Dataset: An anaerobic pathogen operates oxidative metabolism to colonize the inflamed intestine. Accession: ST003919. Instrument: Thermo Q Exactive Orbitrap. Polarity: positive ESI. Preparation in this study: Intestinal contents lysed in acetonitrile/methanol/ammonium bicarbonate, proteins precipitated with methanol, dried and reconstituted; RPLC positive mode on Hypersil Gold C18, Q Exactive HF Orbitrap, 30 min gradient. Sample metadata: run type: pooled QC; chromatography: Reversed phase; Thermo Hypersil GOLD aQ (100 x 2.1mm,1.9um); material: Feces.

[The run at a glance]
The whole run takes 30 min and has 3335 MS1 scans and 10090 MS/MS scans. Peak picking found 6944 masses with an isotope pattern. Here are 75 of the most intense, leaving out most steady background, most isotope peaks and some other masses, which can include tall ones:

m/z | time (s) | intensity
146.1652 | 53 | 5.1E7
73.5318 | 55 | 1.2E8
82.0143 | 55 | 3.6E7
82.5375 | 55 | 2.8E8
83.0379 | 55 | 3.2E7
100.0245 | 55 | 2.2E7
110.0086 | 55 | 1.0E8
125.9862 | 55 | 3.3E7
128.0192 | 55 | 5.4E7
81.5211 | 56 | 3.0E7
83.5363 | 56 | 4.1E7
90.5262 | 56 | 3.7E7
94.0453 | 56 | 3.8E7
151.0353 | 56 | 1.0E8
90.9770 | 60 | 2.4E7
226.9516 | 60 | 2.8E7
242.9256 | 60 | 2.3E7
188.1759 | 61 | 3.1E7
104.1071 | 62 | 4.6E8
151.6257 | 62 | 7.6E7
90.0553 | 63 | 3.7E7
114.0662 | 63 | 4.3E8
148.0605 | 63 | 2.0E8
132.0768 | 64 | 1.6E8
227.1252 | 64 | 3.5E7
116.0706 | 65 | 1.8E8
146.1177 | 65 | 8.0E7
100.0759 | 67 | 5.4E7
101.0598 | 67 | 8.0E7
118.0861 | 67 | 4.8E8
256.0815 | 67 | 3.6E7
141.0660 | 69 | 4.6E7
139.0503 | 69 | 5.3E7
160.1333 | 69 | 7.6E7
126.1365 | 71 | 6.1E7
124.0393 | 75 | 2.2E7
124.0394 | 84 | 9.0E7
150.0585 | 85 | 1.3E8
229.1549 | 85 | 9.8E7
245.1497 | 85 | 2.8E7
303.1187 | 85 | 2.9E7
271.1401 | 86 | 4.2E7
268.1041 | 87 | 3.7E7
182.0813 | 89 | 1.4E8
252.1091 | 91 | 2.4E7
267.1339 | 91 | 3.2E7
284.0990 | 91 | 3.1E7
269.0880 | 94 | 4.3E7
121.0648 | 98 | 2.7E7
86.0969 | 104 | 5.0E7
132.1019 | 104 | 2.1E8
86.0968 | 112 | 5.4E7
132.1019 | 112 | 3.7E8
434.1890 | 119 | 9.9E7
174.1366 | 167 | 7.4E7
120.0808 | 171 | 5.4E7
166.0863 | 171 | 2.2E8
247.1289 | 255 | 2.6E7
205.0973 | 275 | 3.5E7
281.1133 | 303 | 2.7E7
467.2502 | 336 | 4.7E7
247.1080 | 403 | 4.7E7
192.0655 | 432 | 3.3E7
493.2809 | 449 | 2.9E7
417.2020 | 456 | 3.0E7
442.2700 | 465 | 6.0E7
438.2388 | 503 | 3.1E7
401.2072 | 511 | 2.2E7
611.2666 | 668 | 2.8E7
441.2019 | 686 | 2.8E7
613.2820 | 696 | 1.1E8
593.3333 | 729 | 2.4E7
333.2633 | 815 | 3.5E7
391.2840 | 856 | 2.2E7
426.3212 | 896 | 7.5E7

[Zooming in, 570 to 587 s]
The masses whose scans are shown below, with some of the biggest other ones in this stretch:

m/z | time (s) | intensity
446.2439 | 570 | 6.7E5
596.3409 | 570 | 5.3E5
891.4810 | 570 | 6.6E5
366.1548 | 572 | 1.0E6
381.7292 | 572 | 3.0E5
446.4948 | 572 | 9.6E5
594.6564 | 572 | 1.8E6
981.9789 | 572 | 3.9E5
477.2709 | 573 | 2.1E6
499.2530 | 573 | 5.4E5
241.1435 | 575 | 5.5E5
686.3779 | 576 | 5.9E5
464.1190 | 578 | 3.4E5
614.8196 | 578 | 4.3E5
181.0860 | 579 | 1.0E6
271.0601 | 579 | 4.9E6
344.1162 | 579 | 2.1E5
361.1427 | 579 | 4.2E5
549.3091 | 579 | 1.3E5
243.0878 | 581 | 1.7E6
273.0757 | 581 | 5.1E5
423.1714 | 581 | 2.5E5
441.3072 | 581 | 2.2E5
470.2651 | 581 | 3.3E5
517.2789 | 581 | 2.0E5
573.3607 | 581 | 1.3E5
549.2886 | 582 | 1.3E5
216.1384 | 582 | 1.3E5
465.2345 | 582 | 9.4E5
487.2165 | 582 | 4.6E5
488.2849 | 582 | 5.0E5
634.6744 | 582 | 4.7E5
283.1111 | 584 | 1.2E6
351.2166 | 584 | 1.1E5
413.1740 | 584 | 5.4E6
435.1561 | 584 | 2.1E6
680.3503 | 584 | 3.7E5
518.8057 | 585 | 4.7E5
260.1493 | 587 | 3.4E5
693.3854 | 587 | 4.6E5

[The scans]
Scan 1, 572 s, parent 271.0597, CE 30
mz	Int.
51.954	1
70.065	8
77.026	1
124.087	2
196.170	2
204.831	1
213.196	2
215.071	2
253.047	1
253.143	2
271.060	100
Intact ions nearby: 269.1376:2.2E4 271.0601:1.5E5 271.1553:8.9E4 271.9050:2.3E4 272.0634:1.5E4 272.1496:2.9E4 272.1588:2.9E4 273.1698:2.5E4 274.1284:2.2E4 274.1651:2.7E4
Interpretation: By mass alone: 124.087 C6H10N3+, 70.065 C4H8N+.

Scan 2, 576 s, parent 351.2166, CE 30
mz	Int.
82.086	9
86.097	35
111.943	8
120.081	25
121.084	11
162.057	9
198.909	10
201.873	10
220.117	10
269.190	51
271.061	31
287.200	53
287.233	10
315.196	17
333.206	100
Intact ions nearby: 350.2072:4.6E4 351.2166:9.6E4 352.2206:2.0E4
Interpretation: Mass differences fit H2O to 333.206, 2 H2O to 315.196, CH2O2 + H2O to 287.200. By mass alone: 120.081 C8H10N+, 86.097 C5H12N+.

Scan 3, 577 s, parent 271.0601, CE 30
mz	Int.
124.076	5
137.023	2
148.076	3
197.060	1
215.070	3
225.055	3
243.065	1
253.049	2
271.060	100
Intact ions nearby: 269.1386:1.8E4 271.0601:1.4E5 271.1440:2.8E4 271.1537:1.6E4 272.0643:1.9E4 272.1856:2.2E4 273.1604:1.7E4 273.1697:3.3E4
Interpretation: Composition C15H11O5+; not identified further. Possibly formed in the source.
Peaks: 137.023: C7H5O3+; 197.060: C13H9O2+ (C2H2O3 lost); 215.070: C13H11O3+ (C2O2 lost); 225.055: C14H9O3+ (CH2O2 lost); 243.065: C14H11O4+ (CO lost); 253.049: C15H9O4+ (H2O lost); 271.060: precursor

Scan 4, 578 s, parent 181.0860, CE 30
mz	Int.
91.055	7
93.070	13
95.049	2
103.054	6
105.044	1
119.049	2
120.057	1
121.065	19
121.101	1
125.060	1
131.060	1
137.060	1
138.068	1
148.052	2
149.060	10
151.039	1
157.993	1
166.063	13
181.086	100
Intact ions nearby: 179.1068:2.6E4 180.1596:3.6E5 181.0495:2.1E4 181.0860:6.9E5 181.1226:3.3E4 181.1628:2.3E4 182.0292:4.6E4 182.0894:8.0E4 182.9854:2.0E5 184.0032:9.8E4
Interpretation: Composition C10H13O3+; not identified further.
Peaks: 91.055: C7H7+ (C3H6O3 lost); 93.070: C7H9+ (C3H4O3 lost); 95.049: C6H7O+ (C4H6O2 lost); 103.054: C8H7+ (C2H6O3 lost); 119.049: C8H7O+ (C2H6O2 lost); 121.065: C8H9O+ (C2H4O2 lost); 125.060: C7H9O2+ (C3H4O lost); 137.060: C8H9O2+ (C2H4O lost); 149.060: C9H9O2+ (CH4O lost); 151.039: C8H7O3+ (C2H6 lost); 166.063: C9H10O3+•; 181.086: precursor

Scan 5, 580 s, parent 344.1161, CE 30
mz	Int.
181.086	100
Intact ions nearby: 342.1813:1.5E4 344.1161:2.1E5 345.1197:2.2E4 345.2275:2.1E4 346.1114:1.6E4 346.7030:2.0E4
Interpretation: Composition C15H22NO6S+; not identified further.
Peaks: 181.086: C10H13O3+

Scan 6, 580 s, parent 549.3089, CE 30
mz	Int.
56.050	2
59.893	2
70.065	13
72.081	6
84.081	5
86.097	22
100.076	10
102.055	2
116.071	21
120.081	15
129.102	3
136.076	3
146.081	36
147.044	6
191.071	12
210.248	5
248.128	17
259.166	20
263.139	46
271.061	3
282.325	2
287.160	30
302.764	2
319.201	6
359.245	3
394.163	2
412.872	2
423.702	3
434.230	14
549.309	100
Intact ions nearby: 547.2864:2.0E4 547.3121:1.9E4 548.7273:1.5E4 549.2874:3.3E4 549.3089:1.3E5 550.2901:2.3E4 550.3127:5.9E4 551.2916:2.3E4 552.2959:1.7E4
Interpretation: Ranked ion formulas (unconfirmed): C29H46N2O6P+, score 0.12. By mass alone: 146.081 C6H12NO3+, 136.076 C8H10NO+, 120.081 C8H10N+, 116.071 C5H10NO2+, 102.055 C4H8NO2+, 100.076 C5H10NO+, 86.097 C5H12N+, 84.081 C5H10N+, 72.081 C4H10N+, 70.065 C4H8N+.

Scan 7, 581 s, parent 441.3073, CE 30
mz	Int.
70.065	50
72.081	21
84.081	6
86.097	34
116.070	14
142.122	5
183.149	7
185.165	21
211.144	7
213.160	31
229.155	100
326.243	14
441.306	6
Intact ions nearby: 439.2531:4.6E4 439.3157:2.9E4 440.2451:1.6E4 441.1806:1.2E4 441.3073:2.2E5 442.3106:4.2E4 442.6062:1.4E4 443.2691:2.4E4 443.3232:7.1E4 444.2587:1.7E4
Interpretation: Ion C22H41N4O5+, likely [M+H]+ of C22H40N4O5; structure open. Class: Polypeptides.
Peaks: 70.065: C4H8N+; 72.081: C4H10N+; 84.081: C5H10N+; 86.097: C5H12N+; 116.070: C5H10NO2+; 142.122: C8H16NO+; 183.149: C10H19N2O+; 185.165: C10H21N2O+; 211.144: C11H19N2O2+; 213.160: C11H21N2O2+; 229.155: C11H21N2O3+; 326.243: C17H32N3O3+; 441.306: precursor

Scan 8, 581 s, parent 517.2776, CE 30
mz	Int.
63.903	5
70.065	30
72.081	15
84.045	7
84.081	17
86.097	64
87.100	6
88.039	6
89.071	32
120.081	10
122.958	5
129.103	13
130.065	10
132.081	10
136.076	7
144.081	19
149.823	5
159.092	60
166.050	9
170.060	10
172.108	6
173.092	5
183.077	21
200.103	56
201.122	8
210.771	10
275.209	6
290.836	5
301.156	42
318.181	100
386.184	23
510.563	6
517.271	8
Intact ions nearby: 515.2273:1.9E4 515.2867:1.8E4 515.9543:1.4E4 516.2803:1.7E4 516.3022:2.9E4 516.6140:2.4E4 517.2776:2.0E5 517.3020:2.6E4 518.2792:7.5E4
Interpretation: Ion C25H37N6O6+, likely [M+H]+ of C25H36N6O6; structure open. Class: Polypeptides.
Structure candidates for C25H36N6O6 [M+H]+, most likely first: CC(C)CC(NC(=O)C(Cc1c[nH]c2ccccc12)NC(=O)C(CCC(N)=O)NC(=O)C(C)N)C(=O)O (in silico): 0.07; CCC(C)C(NC(=O)C(Cc1c[nH]c2ccccc12)NC(=O)C(CCC(N)=O)NC(=O)C(C)N)C(=O)O (in silico): 0.04; something else: 0.89
Peaks: 70.065: C4H8N+; 72.081: C4H10N+; 84.045: C4H6NO+; 84.081: C5H10N+; 86.097: C5H12N+; 88.039: C3H6NO2+; 89.071: C3H9N2O+; 120.081: C8H10N+; 129.103: C6H13N2O+; 130.065: C9H8N+; 132.081: C9H10N+; 136.076: C8H10NO+; 144.081: C10H10N+; 159.092: C10H11N2+; 166.050: C8H8NO3+; 170.060: C11H8NO+; 172.108: C7H14N3O2+; 173.092: C7H13N2O3+; 183.077: C8H11N2O3+; 200.103: C8H14N3O3+; 275.209: C12H27N4O3+; 301.156: C17H21N2O3+; 318.181: C17H24N3O3+; 386.184: C19H24N5O4+; 517.271: precursor

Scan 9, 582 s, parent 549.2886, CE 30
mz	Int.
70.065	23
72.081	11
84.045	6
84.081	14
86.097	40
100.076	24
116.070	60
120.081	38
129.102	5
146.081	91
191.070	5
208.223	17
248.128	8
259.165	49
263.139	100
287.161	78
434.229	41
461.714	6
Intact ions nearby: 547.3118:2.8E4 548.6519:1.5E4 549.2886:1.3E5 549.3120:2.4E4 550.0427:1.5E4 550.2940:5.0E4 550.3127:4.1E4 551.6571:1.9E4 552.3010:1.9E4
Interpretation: By mass alone: 146.081 C6H12NO3+, 129.102 C6H13N2O+, 120.081 C8H10N+, 116.070 C5H10NO2+, 100.076 C5H10NO+, 86.097 C5H12N+, 84.081 C5H10N+, 84.045 C4H6NO+, 72.081 C4H10N+, 70.065 C4H8N+.

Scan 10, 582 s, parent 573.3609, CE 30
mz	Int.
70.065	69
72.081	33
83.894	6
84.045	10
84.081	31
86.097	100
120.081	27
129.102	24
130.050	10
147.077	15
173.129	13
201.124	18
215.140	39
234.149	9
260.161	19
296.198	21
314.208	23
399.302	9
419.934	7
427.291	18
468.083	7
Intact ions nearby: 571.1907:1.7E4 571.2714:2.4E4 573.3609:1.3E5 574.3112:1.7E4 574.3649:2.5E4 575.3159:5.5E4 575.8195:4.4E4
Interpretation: Ranked ion formulas (unconfirmed): C26H49N6O8+, score 0.49. By mass alone: 173.129 C8H17N2O2+, 147.077 C5H11N2O3+, 130.050 C5H8NO3+, 129.102 C6H13N2O+, 120.081 C8H10N+, 86.097 C5H12N+, 84.081 C5H10N+, 84.045 C4H6NO+, 72.081 C4H10N+, 70.065 C4H8N+.

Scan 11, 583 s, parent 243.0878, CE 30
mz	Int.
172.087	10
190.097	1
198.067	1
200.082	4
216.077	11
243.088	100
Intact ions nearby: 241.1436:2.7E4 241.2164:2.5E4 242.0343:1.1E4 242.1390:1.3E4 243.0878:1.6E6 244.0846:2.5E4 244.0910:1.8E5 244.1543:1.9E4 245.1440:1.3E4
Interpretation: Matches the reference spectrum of lumichrome. Formula C12H10N4O2, ion [M+H]+, structure Cc1cc2nc3nc(O)nc(O)c3nc2cc1C. Class: Organoheterocyclic compounds / Pteridines and derivatives.
Peaks: 172.087: C10H10N3+ (C2HNO2 lost); 198.067: C11H8N3O+ (CH3NO lost); 200.082: C11H10N3O+ (HNCO lost); 216.077: C11H10N3O2+ (HCN lost); 243.088: precursor

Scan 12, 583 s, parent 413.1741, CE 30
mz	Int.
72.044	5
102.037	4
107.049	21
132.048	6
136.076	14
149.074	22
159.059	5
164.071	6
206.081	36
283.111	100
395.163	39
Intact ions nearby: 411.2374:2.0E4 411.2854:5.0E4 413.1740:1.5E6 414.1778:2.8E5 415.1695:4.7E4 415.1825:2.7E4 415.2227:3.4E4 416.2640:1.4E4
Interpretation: Ion C19H29N2O6S+, likely [M+H]+ of C19H28N2O6S; structure open. Class: Carboxylic acids and derivatives.
Structure candidates for C19H28N2O6S [M+H]+, most likely first: CC(C)(CO)C(O)C(=O)NCCC(=O)NCCSC(=O)Cc1ccc(O)cc1 (in silico): 0.18; something else: 0.82
Peaks: 72.044: C3H6NO+; 102.037: C4H8NS+; 107.049: C7H7O+; 132.048: C5H10NOS+; 136.076: C8H10NO+; 149.074: C5H13N2OS+; 159.059: C6H11N2OS+; 164.071: C9H10NO2+; 206.081: C11H12NO3+; 283.111: C13H19N2O3S+; 395.163: C19H27N2O5S+ (H2O lost)

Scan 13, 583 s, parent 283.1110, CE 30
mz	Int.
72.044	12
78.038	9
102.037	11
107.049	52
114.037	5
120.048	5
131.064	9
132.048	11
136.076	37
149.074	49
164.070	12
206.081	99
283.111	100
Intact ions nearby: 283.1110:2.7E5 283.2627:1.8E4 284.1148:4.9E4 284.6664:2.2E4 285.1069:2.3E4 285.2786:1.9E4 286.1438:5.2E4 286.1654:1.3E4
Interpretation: Appears at about the same time as scan 12, which has this ion among its fragments, so it may be a piece broken off in the ion source. Going by this scan only: Composition C13H19N2O3S+; not identified further.
Peaks: 72.044: C3H6NO+; 78.038: C2H8NS+; 102.037: C4H8NS+; 107.049: C7H7O+; 114.037: C5H8NS+; 120.048: C4H10NOS+; 131.064: C5H11N2S+; 132.048: C5H10NOS+; 136.076: C8H10NO+; 149.074: C5H13N2OS+; 164.070: C9H10NO2+; 206.081: C11H12NO3+ (C2H7NS lost); 283.111: precursor

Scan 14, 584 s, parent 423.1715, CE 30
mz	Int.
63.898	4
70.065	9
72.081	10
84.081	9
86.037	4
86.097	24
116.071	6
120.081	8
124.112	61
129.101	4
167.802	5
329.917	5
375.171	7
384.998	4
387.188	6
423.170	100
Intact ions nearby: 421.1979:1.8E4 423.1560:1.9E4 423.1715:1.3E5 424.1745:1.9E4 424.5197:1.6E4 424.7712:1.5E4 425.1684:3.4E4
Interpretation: Ion C18H32ClN2O5S+, likely [M+H]+ of C18H31ClN2O5S; structure open. Class: Carboxylic acids and derivatives. This scan alone may not settle the call.
Structure candidates for C18H31ClN2O5S [M+H]+, most likely first: CCCC1=CC(C(=O)NC(C(C)Cl)C2OC(SC)C(O)C(O)C2O)N(C)C1: 0.26; CC=C1CCNC(C(=O)NC(C(C)Cl)C2OC(SC)C(O)C(O)C2O)CC1: 0.04; CCCC1(C(=O)NC(C(C)Cl)C2OC(SC)C(O)C(O)C2O)CC=CCN1: 0.04; something else: 0.66
Peaks: 70.065: C4H8N+; 72.081: C4H10N+; 84.081: C5H10N+; 86.097: C5H12N+; 116.071: C5H10NO2+; 120.081: C8H10N+; 124.112: C8H14N+; 423.170: precursor

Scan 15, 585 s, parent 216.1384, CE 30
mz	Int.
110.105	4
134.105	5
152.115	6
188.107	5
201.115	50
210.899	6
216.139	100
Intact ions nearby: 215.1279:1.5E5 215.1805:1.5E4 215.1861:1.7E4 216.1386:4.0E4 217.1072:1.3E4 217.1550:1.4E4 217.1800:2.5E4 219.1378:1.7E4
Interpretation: Composition C14H18NO+; not identified further.
Peaks: 188.107: C12H14NO+ (C2H4 lost); 201.115: C13H15NO+•; 216.139: precursor

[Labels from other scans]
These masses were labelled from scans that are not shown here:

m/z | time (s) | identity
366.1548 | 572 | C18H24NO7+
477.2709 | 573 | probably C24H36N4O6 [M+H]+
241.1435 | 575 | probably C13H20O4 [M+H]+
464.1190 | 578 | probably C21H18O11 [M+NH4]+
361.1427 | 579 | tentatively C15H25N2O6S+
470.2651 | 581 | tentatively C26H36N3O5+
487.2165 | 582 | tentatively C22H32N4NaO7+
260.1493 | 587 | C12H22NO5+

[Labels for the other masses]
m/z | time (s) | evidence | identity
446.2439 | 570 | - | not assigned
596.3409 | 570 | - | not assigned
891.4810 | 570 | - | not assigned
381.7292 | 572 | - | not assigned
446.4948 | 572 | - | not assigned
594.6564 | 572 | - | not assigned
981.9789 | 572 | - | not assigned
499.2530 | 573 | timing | probably [M+Na]+ of the molecule that gives 477.2709 (C24H36N4O6)
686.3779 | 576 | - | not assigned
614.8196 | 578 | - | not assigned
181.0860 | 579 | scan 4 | C10H13O3+
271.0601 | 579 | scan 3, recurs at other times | C15H11O5+ (perhaps background, or a peak's tail)
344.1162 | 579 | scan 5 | C15H22NO6S+
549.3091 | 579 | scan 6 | not assigned
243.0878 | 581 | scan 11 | putatively lumichrome, C12H10N4O2 [M+H]+
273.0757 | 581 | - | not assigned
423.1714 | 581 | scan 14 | probably C18H31ClN2O5S [M+H]+
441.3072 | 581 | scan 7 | probably C22H40N4O5 [M+H]+
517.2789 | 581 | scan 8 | probably C25H36N6O6 [M+H]+
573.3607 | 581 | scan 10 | not assigned
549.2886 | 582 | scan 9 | not assigned
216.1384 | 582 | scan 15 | C14H18NO+
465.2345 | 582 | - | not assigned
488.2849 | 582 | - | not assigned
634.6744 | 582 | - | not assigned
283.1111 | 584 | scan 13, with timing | C13H19N2O3S+, probably an in-source fragment of the molecule that gives 413.1740 (C19H28N2O6S)
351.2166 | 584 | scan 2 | not assigned
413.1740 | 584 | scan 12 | probably C19H28N2O6S [M+H]+
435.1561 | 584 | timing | probably [M+Na]+ of the molecule that gives 413.1740 (C19H28N2O6S)
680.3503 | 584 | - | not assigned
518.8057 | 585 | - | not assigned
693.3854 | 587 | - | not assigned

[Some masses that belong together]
- At 573 s, 2 masses probably come from one molecule, C24H36N4O6: 477.2709 [M+H]+ and 499.2530 [M+Na]+.
- At 584 s, 3 masses probably come from one molecule, C19H28N2O6S: 413.1740 [M+H]+, 435.1561 [M+Na]+ and 283.1111 fragment.